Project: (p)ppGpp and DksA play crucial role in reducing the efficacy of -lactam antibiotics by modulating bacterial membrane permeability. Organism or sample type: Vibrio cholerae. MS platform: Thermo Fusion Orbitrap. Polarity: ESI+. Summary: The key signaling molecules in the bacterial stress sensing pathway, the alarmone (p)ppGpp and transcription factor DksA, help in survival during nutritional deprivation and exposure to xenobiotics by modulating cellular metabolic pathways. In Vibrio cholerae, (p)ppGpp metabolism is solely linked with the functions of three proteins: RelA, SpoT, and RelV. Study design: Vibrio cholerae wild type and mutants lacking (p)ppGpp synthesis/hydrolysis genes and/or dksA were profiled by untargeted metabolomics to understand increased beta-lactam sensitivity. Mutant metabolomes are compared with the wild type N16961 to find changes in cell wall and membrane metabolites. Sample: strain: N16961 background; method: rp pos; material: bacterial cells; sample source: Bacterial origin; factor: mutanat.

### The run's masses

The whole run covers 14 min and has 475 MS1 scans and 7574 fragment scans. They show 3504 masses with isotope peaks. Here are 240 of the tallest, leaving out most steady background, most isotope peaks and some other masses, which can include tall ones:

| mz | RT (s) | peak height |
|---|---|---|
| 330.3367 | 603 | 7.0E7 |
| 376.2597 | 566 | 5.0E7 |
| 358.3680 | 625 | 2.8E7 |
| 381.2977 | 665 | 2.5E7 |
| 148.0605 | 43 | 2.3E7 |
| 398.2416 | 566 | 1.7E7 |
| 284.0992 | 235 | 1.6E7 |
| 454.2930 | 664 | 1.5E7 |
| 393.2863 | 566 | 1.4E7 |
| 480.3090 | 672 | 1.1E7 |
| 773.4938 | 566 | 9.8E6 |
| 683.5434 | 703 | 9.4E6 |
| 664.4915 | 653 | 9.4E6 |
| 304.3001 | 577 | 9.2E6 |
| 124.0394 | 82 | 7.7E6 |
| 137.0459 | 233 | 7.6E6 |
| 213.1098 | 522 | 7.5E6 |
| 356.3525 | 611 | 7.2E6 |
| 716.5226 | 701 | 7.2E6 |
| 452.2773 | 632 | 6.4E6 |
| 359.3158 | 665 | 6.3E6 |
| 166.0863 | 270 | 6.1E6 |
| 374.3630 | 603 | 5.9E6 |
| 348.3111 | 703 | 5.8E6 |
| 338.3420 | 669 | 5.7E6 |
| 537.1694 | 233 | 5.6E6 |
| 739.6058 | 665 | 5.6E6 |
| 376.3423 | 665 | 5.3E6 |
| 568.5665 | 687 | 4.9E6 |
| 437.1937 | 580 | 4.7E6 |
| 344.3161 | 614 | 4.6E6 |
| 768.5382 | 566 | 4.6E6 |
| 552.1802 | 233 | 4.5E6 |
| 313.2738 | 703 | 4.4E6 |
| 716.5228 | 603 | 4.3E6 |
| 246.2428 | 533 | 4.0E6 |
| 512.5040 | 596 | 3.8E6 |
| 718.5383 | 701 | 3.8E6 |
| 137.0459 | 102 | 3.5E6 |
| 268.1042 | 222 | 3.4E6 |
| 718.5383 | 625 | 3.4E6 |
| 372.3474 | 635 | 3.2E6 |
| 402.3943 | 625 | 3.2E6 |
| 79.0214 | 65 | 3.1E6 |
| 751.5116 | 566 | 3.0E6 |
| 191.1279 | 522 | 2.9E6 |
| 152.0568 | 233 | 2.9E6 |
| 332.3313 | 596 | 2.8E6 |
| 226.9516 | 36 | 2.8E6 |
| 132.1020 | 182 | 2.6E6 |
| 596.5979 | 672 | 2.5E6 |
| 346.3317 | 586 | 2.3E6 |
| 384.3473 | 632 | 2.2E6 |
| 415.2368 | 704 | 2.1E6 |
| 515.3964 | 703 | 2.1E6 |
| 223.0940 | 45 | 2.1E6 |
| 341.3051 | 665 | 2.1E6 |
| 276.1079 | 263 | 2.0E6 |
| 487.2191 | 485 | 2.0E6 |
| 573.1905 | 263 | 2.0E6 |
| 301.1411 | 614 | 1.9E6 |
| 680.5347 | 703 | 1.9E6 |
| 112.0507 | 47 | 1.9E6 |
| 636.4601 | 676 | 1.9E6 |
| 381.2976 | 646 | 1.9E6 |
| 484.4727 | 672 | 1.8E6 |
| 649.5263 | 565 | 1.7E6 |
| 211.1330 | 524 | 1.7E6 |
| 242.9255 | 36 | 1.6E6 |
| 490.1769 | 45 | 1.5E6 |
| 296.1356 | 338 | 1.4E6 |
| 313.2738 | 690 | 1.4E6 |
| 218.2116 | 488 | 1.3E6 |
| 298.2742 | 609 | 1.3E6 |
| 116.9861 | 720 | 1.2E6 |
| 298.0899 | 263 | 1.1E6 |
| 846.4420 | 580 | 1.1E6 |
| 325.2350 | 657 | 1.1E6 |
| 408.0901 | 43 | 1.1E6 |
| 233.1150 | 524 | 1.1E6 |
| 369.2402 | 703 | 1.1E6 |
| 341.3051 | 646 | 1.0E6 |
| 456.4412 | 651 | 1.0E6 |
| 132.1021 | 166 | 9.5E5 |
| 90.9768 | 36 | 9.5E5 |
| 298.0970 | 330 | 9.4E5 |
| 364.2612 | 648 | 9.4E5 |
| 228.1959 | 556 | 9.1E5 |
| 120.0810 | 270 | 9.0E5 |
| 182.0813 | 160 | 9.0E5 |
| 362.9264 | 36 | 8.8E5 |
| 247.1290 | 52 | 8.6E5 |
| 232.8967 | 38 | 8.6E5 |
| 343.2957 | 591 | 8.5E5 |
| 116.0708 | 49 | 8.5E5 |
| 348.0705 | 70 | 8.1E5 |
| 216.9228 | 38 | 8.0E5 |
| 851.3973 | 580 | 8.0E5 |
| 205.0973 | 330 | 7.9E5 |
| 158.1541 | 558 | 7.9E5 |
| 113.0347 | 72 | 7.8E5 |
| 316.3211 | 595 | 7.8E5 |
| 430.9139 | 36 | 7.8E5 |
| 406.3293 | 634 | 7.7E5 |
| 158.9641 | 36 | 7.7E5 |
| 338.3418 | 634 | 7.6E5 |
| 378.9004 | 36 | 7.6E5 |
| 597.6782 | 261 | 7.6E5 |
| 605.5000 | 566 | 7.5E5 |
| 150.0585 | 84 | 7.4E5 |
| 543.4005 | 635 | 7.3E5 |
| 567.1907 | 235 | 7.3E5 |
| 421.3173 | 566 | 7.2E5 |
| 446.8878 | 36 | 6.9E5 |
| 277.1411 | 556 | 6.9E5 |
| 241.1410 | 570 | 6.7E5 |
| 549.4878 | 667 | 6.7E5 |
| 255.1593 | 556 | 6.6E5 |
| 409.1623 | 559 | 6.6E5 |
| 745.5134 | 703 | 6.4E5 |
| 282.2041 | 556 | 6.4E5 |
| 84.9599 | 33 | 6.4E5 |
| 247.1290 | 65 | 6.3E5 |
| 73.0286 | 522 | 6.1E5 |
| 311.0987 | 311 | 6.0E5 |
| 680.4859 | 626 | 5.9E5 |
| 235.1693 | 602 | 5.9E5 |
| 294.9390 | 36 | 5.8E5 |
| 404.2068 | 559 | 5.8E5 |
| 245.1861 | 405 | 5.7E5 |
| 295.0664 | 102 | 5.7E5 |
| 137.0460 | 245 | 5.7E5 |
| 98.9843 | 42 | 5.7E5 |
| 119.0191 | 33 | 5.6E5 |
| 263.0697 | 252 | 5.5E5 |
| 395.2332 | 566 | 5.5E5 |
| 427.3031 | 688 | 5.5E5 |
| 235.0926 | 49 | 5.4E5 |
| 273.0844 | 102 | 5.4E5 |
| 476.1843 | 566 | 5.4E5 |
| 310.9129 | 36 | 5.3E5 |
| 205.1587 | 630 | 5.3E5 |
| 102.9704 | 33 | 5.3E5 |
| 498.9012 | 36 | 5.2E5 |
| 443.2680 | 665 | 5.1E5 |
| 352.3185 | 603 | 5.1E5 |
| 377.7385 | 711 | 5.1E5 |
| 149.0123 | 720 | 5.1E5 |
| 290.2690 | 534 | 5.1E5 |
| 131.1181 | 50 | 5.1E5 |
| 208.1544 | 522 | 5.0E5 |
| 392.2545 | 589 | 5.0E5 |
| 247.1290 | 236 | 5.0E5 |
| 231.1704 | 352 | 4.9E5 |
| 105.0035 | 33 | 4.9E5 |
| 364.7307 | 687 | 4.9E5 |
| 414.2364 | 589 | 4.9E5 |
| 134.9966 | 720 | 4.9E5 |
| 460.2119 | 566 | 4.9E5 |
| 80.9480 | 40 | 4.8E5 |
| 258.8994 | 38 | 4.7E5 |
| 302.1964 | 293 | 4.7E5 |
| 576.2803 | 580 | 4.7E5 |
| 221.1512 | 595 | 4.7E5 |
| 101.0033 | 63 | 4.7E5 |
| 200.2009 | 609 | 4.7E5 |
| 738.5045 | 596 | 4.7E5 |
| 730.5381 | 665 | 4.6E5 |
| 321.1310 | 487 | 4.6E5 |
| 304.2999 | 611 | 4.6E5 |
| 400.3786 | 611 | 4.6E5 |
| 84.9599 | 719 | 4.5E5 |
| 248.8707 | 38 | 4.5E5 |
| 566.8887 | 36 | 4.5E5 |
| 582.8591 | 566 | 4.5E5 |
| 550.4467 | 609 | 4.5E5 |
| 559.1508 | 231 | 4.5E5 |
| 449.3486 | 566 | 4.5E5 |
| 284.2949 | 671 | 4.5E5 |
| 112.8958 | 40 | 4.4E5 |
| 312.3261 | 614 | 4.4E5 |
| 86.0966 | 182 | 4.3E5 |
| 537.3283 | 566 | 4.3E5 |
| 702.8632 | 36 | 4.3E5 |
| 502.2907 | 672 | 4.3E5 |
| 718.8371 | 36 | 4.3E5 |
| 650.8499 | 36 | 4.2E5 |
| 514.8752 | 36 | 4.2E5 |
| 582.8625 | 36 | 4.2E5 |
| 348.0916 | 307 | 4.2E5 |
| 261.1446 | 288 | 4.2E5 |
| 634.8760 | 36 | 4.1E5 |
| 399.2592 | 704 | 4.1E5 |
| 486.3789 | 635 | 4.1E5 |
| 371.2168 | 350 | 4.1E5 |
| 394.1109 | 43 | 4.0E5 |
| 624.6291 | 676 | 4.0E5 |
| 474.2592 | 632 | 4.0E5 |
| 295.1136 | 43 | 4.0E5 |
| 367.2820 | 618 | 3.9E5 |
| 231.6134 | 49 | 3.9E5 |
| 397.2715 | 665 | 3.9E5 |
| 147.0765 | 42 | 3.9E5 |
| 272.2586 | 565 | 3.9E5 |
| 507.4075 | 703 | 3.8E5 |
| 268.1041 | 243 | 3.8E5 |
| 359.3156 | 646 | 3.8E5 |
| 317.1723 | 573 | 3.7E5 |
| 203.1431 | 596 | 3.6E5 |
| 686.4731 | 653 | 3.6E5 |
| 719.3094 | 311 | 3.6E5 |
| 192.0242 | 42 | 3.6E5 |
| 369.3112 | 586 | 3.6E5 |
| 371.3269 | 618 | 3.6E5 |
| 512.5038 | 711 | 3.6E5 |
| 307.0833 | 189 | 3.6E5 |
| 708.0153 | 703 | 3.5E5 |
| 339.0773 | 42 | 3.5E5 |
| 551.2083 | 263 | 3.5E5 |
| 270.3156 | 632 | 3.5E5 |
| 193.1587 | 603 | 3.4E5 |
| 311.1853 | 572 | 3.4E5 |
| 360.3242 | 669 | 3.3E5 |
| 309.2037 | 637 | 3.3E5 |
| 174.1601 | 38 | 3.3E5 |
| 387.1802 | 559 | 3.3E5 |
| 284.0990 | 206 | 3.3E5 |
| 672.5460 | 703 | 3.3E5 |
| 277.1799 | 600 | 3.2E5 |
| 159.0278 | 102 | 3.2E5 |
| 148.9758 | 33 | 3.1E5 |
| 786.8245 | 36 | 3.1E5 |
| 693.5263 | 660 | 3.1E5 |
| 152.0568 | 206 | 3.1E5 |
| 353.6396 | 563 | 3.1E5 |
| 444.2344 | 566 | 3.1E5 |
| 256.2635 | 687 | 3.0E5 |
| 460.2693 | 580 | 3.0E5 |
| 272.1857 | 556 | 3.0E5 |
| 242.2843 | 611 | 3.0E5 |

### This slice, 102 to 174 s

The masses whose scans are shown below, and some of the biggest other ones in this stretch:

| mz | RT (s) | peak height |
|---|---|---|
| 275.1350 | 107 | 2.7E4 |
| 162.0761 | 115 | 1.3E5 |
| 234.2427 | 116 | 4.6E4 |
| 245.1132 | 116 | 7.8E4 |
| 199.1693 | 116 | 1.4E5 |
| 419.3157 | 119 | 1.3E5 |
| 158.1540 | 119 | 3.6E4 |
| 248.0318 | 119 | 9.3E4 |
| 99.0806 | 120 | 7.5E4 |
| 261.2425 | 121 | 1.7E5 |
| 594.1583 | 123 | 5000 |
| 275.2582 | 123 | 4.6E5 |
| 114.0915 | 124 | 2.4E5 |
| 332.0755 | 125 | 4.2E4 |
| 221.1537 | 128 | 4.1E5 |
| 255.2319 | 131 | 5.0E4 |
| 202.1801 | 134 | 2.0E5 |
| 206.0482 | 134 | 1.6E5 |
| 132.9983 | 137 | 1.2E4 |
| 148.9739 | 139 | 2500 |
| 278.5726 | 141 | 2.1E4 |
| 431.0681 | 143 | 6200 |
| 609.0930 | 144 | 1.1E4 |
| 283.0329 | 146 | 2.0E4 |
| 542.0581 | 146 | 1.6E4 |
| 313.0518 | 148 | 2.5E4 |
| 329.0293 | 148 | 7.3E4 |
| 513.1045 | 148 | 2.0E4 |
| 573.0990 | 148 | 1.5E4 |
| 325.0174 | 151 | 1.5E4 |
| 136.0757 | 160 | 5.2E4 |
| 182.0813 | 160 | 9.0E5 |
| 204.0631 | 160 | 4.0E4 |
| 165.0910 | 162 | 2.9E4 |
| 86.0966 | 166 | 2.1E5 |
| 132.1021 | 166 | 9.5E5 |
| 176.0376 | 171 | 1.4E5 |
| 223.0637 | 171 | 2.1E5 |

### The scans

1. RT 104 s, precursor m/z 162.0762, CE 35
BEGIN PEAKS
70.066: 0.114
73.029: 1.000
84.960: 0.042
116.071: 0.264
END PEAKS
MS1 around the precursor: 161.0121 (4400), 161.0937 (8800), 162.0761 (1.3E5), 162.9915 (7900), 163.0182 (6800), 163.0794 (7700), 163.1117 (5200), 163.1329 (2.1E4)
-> Composition C6H12NO4+; not identified further. Confidence 0.99.
Assigned peaks: 70.066 C4H8N+ loss of C2H4O4; 73.029 C3H5O2+ loss of C3H7NO2; 116.071 C5H10NO2+ loss of CH2O2

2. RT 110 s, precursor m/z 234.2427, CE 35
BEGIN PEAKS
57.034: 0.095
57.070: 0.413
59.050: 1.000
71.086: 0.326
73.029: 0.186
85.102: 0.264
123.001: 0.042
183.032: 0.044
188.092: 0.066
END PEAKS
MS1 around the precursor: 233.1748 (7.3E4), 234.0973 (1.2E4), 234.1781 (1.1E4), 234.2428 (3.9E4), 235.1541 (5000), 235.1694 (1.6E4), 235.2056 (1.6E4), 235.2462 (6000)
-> Ion C13H32NO2+, likely [M+NH4]+ of C13H28O2; structure open. Confidence 0.92. Class: Organooxygen compounds.
Assigned peaks: 57.034 C3H5O+; 57.070 C4H9+; 59.050 C3H7O+; 71.086 C5H11+; 85.102 C6H13+

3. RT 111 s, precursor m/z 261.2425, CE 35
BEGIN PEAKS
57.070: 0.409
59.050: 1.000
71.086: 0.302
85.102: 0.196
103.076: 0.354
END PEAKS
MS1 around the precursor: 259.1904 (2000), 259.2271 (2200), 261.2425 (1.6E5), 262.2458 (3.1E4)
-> Ion C15H33O3+, likely [M+H]+ of C15H32O3; structure open. Confidence 0.97. Class: Organooxygen compounds.
Assigned peaks: 57.070 C4H9+; 59.050 C3H7O+; 71.086 C5H11+ loss of C10H22O3; 85.102 C6H13+ loss of C9H20O3; 103.076 C5H11O2+ loss of C10H22O
Chance of each structure for C15H32O3 [M+H]+: 1-[2-(2-methoxyethoxy)ethoxy]decane, CCCCCCCCCCOCCOCCOC (0.45); not listed (0.55)

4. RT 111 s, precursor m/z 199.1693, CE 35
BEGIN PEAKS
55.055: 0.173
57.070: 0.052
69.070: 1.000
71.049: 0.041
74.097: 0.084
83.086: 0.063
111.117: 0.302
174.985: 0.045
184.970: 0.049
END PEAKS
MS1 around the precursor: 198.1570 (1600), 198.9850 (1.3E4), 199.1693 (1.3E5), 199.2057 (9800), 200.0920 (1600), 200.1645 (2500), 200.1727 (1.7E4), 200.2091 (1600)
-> Composition C12H23O2+; not identified further. Confidence 1.00.
Assigned peaks: 55.055 C4H7+ loss of C8H16O2; 57.070 C4H9+ loss of C8H14O2; 69.070 C5H9+ loss of C7H14O2; 71.049 C4H7O+ loss of C8H16O; 83.086 C6H11+ loss of C6H12O2; 111.117 C8H15+ loss of C4H8O2

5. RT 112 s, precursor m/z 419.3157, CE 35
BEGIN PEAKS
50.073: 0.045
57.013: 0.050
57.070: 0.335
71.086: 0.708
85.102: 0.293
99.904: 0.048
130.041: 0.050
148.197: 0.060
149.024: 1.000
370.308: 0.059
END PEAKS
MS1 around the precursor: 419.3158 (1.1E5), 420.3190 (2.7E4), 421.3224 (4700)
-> C26H43O4+ fits the precursor's mass; [M+H]+ of C26H42O4. Structure not assigned.
Assigned peaks: 57.070 C4H9+; 71.086 C5H11+; 85.102 C6H13+; 149.024 C8H5O3+

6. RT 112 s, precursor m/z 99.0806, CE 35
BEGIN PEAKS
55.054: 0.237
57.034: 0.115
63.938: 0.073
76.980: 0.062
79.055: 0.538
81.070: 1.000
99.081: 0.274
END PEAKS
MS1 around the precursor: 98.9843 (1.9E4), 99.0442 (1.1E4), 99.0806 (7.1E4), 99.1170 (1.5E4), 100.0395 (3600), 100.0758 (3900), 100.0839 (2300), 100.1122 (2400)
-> Ion C6H11O+, likely [M+H]+ of C6H10O; structure open. Confidence 0.77.
Assigned peaks: 55.054 C4H7+ loss of C2H4O; 57.034 C3H5O+ loss of C3H6; 81.070 C6H9+ loss of H2O; 99.081 C6H11O+ (precursor)
Chance of each structure for C6H10O [M+H]+: Cyclohexanone, O=C1CCCCC1 (0.21); 3-methylcyclopentanone, CC1CCC(=O)C1 (0.08); 4-hexen-3-one, CC=CC(=O)CC (0.07); not listed (0.64)

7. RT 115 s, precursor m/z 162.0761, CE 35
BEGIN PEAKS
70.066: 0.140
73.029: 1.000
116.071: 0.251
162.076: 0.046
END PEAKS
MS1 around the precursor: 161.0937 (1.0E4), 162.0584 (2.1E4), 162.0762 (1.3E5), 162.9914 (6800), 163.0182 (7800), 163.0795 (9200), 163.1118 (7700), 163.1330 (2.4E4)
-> Composition C6H12NO4+; not identified further. Confidence 0.99.
Assigned peaks: 70.066 C4H8N+ loss of C2H4O4; 73.029 C3H5O2+ loss of C3H7NO2; 116.071 C5H10NO2+ loss of CH2O2; 162.076 C6H12NO4+ (precursor)

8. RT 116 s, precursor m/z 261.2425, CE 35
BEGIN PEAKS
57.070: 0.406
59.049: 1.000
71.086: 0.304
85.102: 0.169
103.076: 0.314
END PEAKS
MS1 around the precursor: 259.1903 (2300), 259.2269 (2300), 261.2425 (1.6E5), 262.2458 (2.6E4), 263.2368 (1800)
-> Ion C15H33O3+, likely [M+H]+ of C15H32O3; structure open. Confidence 0.97. Class: Organooxygen compounds.
Assigned peaks: 57.070 C4H9+; 59.049 C3H7O+; 71.086 C5H11+ loss of C10H22O3; 85.102 C6H13+ loss of C9H20O3; 103.076 C5H11O2+ loss of C10H22O
Chance of each structure for C15H32O3 [M+H]+: 1-[2-(2-methoxyethoxy)ethoxy]decane, CCCCCCCCCCOCCOCCOC (0.45); not listed (0.55)

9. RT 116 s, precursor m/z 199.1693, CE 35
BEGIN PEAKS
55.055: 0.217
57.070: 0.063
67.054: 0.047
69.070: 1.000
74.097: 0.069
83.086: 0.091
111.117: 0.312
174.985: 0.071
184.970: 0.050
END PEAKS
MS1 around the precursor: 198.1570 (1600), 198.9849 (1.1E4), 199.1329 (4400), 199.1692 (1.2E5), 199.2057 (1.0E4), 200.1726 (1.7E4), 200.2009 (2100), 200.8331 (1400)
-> Composition C12H23O2+; not identified further. Confidence 1.00.
Assigned peaks: 55.055 C4H7+ loss of C8H16O2; 57.070 C4H9+ loss of C8H14O2; 67.054 C5H7+ loss of C7H16O2; 69.070 C5H9+ loss of C7H14O2; 83.086 C6H11+ loss of C6H12O2; 111.117 C8H15+ loss of C4H8O2

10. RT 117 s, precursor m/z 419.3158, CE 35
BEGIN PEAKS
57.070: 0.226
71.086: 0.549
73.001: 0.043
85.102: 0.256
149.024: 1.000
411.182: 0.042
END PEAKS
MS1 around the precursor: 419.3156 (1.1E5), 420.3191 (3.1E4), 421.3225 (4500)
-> Level 4: C26H42O4 | [M+H]+.
Assigned peaks: 57.070 C4H9+; 71.086 C5H11+; 85.102 C6H13+; 149.024 C8H5O3+

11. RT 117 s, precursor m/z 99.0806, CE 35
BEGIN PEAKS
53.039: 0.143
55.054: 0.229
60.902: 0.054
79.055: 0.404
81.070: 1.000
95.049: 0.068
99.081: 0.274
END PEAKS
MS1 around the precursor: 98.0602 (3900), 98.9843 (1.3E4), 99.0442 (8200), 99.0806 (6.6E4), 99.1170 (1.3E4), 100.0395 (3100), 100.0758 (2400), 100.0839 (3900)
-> Ion C6H11O+, likely [M+H]+ of C6H10O; structure open. Confidence 0.77.
Assigned peaks: 53.039 C4H5+ loss of C2H6O; 55.054 C4H7+ loss of C2H4O; 81.070 C6H9+ loss of H2O; 99.081 C6H11O+ (precursor)
Chance of each structure for C6H10O [M+H]+: Cyclohexanone, O=C1CCCCC1 (0.21); 3-methylcyclopentanone, CC1CCC(=O)C1 (0.08); 4-hexen-3-one, CC=CC(=O)CC (0.07); not listed (0.64)

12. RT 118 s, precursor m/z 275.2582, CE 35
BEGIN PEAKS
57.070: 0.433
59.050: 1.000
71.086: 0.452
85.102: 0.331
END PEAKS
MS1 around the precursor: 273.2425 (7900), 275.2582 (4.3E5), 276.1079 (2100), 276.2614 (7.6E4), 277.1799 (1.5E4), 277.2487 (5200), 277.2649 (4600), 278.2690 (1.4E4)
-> Ion C16H35O3+, likely [M+H]+ of C16H34O3; structure open. Confidence 0.99.
Assigned peaks: 57.070 C4H9+; 59.050 C3H7O+; 71.086 C5H11+; 85.102 C6H13+ loss of C10H22O3
Chance of each structure for C16H34O3 [M+H]+: 1-(1-decoxypropan-2-yloxy)propan-2-ol, CCCCCCCCCCOCC(C)OCC(C)O (0.11); CC(C)CCCC(C)CCOCC(C)OCC(C)O (in silico) (0.08); not listed (0.81)

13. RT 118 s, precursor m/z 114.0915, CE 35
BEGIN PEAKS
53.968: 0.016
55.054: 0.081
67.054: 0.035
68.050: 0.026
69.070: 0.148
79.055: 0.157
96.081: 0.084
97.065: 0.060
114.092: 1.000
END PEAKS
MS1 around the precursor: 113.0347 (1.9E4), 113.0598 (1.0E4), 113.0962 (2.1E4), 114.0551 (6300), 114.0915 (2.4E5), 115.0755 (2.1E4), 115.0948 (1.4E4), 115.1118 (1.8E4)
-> Composition C6H12NO+; not identified further. Confidence 1.00.
Assigned peaks: 55.054 C4H7+ loss of C2H5NO; 67.054 C5H7+ loss of CH5NO; 68.050 C4H6N+ loss of C2H6O; 69.070 C5H9+ loss of CH3NO; 79.055 C6H7+ loss of H2O + NH3; 96.081 C6H10N+ loss of H2O; 97.065 C6H9O+ loss of NH3; 114.092 C6H12NO+ (precursor)

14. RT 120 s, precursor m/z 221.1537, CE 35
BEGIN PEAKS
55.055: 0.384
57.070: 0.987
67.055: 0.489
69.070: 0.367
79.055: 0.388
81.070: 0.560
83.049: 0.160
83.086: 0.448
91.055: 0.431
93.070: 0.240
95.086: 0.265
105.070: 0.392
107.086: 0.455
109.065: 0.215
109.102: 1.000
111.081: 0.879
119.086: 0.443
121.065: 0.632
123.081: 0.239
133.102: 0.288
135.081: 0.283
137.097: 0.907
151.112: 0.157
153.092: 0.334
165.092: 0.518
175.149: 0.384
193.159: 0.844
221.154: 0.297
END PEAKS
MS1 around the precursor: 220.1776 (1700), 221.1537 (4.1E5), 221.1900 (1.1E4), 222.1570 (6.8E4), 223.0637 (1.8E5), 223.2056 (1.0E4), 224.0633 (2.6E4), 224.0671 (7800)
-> Composition C14H21O2+; not identified further. Confidence 1.00.
Assigned peaks: 55.055 C4H7+ loss of C10H14O2; 57.070 C4H9+ loss of C10H12O2; 67.055 C5H7+ loss of C9H14O2; 69.070 C5H9+ loss of C9H12O2; 79.055 C6H7+ loss of C8H14O2; 81.070 C6H9+ loss of C8H12O2; 83.049 C5H7O+ loss of C9H14O; 83.086 C6H11+ loss of C8H10O2; 91.055 C7H7+ loss of C7H14O2; 93.070 C7H9+ loss of C7H12O2; 95.086 C7H11+ loss of C7H10O2; 105.070 C8H9+ loss of C6H12O2; 107.086 C8H11+ loss of C6H10O2; 109.065 C7H9O+ loss of C7H12O; 109.102 C8H13+ loss of C6H8O2; 111.081 C7H11O+ loss of C7H10O; 119.086 C9H11+ loss of C5H10O2; 121.065 C8H9O+ loss of C6H12O; 123.081 C8H11O+ loss of C6H10O; 133.102 C10H13+ loss of C4H8O2; 135.081 C9H11O+ loss of C5H10O; 137.097 C9H13O+ loss of C5H8O; 151.112 C10H15O+ loss of C4H6O; 153.092 C9H13O2+ loss of C5H8; 165.092 C10H13O2+ loss of C4H8; 175.149 C13H19+ loss of CH2O2; 193.159 C13H21O+ loss of CO; 221.154 C14H21O2+ (precursor)

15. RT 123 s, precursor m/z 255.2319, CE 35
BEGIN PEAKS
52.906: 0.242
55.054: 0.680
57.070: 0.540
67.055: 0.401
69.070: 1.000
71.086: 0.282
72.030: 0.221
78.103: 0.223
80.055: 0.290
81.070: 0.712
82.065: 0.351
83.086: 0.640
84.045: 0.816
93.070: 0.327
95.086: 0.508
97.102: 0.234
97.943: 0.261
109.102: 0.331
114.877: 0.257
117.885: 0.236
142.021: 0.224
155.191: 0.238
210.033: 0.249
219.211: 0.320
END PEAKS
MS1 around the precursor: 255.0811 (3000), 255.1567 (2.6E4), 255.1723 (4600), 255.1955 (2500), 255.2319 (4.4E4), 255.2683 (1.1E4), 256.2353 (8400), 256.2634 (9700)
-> Tentatively the lipid FA 16:1 (C16H30O2, [M+H]+). Confidence 0.55. The spectrum may be mixed.
Assigned peaks: 55.054 C4H7+; 57.070 C4H9+ loss of C12H22O2; 67.055 C5H7+ loss of C11H24O2; 69.070 C5H9+ loss of C11H22O2; 71.086 C5H11+ loss of C11H20O2; 81.070 C6H9+ loss of C10H22O2; 83.086 C6H11+ loss of C10H20O2; 93.070 C7H9+; 95.086 C7H11+ loss of C9H20O2; 97.102 C7H13+ loss of C9H18O2; 109.102 C8H13+ loss of C8H18O2; 219.211 C16H27+ loss of 2 H2O

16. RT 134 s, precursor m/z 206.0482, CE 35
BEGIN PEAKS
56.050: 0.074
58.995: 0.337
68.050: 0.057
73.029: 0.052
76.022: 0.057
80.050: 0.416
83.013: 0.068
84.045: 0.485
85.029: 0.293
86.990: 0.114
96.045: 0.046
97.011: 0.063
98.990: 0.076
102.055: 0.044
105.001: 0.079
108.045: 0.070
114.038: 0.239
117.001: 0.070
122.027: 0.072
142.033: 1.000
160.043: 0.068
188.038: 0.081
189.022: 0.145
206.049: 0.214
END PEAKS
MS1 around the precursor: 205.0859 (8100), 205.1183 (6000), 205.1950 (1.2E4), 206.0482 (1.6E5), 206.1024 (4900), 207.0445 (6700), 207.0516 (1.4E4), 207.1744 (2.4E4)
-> Ion C7H12NO4S+, likely [M+H]+ of C7H11NO4S; structure open. Confidence 0.91. Class: Carboxylic acids and derivatives.
Assigned peaks: 56.050 C3H6N+ loss of C4H6O4S; 58.995 C2H3S+ loss of C5H9NO4; 68.050 C4H6N+ loss of C3H6O4S; 73.029 C3H5O2+ loss of C4H7NO2S; 76.022 C2H6NS+ loss of C5H6O4; 80.050 C5H6N+ loss of C2H6O4S; 83.013 C4H3O2+ loss of C3H9NO2S; 84.045 C4H6NO+ loss of C3H6O3S; 85.029 C4H5O2+ loss of C3H7NO2S; 86.990 C3H3OS+ loss of C4H9NO3; 96.045 C5H6NO+ loss of C2H6O3S; 97.011 C5H5S+ loss of C2H7NO4; 98.990 C4H3OS+ loss of C3H9NO3; 102.055 C4H8NO2+ loss of C3H4O2S; 105.001 C3H5O2S+ loss of C4H7NO2; 108.045 C6H6NO+; 114.038 C5H8NS+ loss of C2H4O4; 117.001 C4H5O2S+ loss of C3H7NO2; 122.027 C3H8NO2S+ loss of C4H4O2; 142.033 C6H8NOS+ loss of CH2O2 + H2O; 160.043 C6H10NO2S+ loss of CH2O2; 188.038 C7H10NO3S+ loss of H2O; 189.022 C7H9O4S+ loss of NH3; 206.049 C7H12NO4S+ (precursor)
Chance of each structure for C7H11NO4S [M+H]+: 4-[[(1R)-1-carboxy-2-sulfanylethyl]amino]but-2-enoic acid, O=C(O)C=CCNC(CS)C(=O)O (0.17); O=C(O)CCC1NC(C(=O)O)CS1 (in silico) (0.13); 4-[(2R)-2-amino-2-carboxyethyl]sulfanylbut-2-enoic acid, NC(CSCC=CC(=O)O)C(=O)O (0.04); not listed (0.66)

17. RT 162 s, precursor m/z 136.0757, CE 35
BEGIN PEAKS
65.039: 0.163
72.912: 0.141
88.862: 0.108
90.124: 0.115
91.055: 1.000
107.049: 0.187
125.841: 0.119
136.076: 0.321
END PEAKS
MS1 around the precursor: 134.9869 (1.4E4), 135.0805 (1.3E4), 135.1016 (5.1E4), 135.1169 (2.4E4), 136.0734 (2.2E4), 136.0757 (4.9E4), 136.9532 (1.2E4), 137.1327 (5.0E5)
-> Composition C8H10NO+; not identified further. Possibly formed in the source. Confidence 1.00.
Assigned peaks: 65.039 C5H5+ loss of C3H5NO; 91.055 C7H7+ loss of CH3NO; 107.049 C7H7O+ loss of CH3N; 136.076 C8H10NO+ (precursor)

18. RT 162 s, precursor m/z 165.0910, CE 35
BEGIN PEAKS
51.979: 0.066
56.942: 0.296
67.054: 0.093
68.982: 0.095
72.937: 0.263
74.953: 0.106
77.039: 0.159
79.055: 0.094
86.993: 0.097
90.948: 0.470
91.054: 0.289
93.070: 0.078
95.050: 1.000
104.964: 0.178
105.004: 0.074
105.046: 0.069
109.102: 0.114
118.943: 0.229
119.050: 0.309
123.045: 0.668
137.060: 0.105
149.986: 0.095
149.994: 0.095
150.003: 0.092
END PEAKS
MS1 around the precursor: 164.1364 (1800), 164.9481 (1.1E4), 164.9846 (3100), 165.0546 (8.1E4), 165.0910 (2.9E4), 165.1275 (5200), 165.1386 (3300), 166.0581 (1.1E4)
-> Composition C10H13O2+; not identified further. Confidence 0.92.
Assigned peaks: 67.054 C5H7+ loss of C5H6O2; 77.039 C6H5+ loss of C4H8O2; 79.055 C6H7+ loss of C4H6O2; 91.054 C7H7+ loss of C3H6O2; 93.070 C7H9+ loss of C3H4O2; 95.050 C6H7O+ loss of C4H6O; 109.102 C8H13+ loss of C2O2; 119.050 C8H7O+ loss of C2H6O; 123.045 C7H7O2+ loss of C3H6; 137.060 C8H9O2+ loss of C2H4
Chance of each structure for C10H12O2 [M+H]+: CC1(C)Cc2cccc(O)c2O1 (0.04); CCCCC1=CC(=O)C(=O)C=C1 (in silico) (0.04); 4-(2-methylpropyl)cyclohexa-3,5-diene-1,2-dione, CC(C)CC1=CC(=O)C(=O)C=C1 (0.03); not listed (0.89)

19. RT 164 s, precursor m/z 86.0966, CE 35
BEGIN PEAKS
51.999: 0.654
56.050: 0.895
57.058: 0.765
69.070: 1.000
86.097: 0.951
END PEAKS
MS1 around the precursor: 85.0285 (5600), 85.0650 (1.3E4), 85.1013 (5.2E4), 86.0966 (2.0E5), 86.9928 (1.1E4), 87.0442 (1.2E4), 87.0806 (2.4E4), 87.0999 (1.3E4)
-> Composition C5H12N+; not identified further. Confidence 0.99. Class: Organonitrogen compounds.
Assigned peaks: 56.050 C3H6N+ loss of C2H6; 69.070 C5H9+ loss of NH3; 86.097 C5H12N+ (precursor)
Chance of each structure for C5H11N [M+H]+: pentan-2-imine, CCCC(C)=N (0.24); Cyclopentylamine, NC1CCCC1 (0.13); pent-1-en-3-amine, C=CC(N)CC (0.10); not listed (0.53)

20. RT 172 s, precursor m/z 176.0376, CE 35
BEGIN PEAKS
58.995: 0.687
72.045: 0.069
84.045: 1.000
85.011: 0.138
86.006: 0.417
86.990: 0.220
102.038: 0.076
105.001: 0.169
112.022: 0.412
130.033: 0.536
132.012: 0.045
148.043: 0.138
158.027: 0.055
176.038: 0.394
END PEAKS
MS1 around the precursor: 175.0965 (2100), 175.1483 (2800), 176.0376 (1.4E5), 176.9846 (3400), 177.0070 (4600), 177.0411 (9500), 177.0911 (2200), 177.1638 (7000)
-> Composition C6H10NO3S+; not identified further. Confidence 1.00. Class: Carboxylic acids and derivatives.
Assigned peaks: 58.995 C2H3S+ loss of C4H7NO3; 72.045 C3H6NO+ loss of C3H4O2S; 84.045 C4H6NO+ loss of C2H4O2S; 85.011 C4H5S+ loss of C2H5NO3; 86.006 C3H4NS+ loss of C3H6O3; 86.990 C3H3OS+ loss of C3H7NO2; 102.038 C4H8NS+ loss of C2H2O3; 105.001 C3H5O2S+ loss of C3H5NO; 112.022 C5H6NS+ loss of CH2O2 + H2O; 130.033 C5H8NOS+ loss of CH2O2; 132.012 C4H6NO2S+ loss of C2H4O; 148.043 C5H10NO2S+ loss of CO; 158.027 C6H8NO2S+ loss of H2O; 176.038 C6H10NO3S+ (precursor)
Chance of each structure: 2-acetyl-1,3-thiazolidine-4-carboxylic acid, CC(=O)C1NC(C(=O)O)CS1 as [M+H]+ (0.35); 2-(1,2-dihydroxyethyl)-1,3-thiazolidine-4-carboxylic acid, O=C(O)C1CSC(C(O)CO)N1 as [M+H-H2O]+ (0.04); O=CCC1NC(C(=O)O)CS1 as [M+H]+ (in silico) (0.03); not listed (0.58)

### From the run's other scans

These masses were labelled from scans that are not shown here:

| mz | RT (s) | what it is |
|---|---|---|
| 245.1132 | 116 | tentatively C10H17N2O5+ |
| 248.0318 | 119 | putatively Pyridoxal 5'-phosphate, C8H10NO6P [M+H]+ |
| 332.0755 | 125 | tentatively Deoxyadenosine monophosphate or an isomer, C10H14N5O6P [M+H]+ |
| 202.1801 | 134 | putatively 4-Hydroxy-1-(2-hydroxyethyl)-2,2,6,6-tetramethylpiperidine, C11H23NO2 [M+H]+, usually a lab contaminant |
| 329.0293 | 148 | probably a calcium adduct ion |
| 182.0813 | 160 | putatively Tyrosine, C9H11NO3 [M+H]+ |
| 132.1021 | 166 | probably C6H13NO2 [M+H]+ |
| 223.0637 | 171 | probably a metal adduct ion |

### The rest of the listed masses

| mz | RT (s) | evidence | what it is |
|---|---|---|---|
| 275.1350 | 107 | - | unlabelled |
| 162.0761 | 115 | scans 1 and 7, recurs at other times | C6H12NO4+ (perhaps background, or a peak's tail) |
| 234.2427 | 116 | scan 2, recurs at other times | probably C13H28O2 [M+NH4]+ (perhaps background, or a peak's tail) |
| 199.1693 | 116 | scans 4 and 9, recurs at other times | C12H23O2+ (perhaps background, or a peak's tail) |
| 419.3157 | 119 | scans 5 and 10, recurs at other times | probably C26H42O4 [M+H]+ (perhaps background, or a peak's tail) |
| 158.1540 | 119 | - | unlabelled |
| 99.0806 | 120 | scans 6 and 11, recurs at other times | probably C6H10O [M+H]+ (perhaps background, or a peak's tail) |
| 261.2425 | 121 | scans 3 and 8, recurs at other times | probably C15H32O3 [M+H]+ (perhaps background, or a peak's tail) |
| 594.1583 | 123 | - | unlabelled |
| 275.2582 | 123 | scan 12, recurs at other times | probably C16H34O3 [M+H]+ (perhaps background, or a peak's tail) |
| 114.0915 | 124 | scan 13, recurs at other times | C6H12NO+ (perhaps background, or a peak's tail) |
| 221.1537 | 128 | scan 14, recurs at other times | C14H21O2+ (perhaps background, or a peak's tail) |
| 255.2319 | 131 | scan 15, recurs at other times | tentatively FA 16:1, C16H30O2 [M+H]+ (the spectrum may be mixed) (perhaps background, or a peak's tail) |
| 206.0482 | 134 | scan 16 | probably C7H11NO4S [M+H]+ |
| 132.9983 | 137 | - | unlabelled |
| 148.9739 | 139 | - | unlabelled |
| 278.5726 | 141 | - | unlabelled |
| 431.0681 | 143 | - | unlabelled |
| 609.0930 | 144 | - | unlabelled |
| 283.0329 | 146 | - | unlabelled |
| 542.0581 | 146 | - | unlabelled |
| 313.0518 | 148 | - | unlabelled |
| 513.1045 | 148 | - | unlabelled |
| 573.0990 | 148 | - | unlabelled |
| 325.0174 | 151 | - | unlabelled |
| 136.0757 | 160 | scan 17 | C8H10NO+ |
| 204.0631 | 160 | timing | probably [M+Na]+ of the molecule that gives 182.0813 (putatively Tyrosine) |
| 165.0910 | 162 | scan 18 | C10H13O2+ |
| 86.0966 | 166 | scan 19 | C5H12N+ |
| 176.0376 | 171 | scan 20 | C6H10NO3S+ |

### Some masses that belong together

- At 160 s, 2 masses probably come from one molecule, putatively Tyrosine (C9H11NO3): 182.0813 [M+H]+ and 204.0631 [M+Na]+.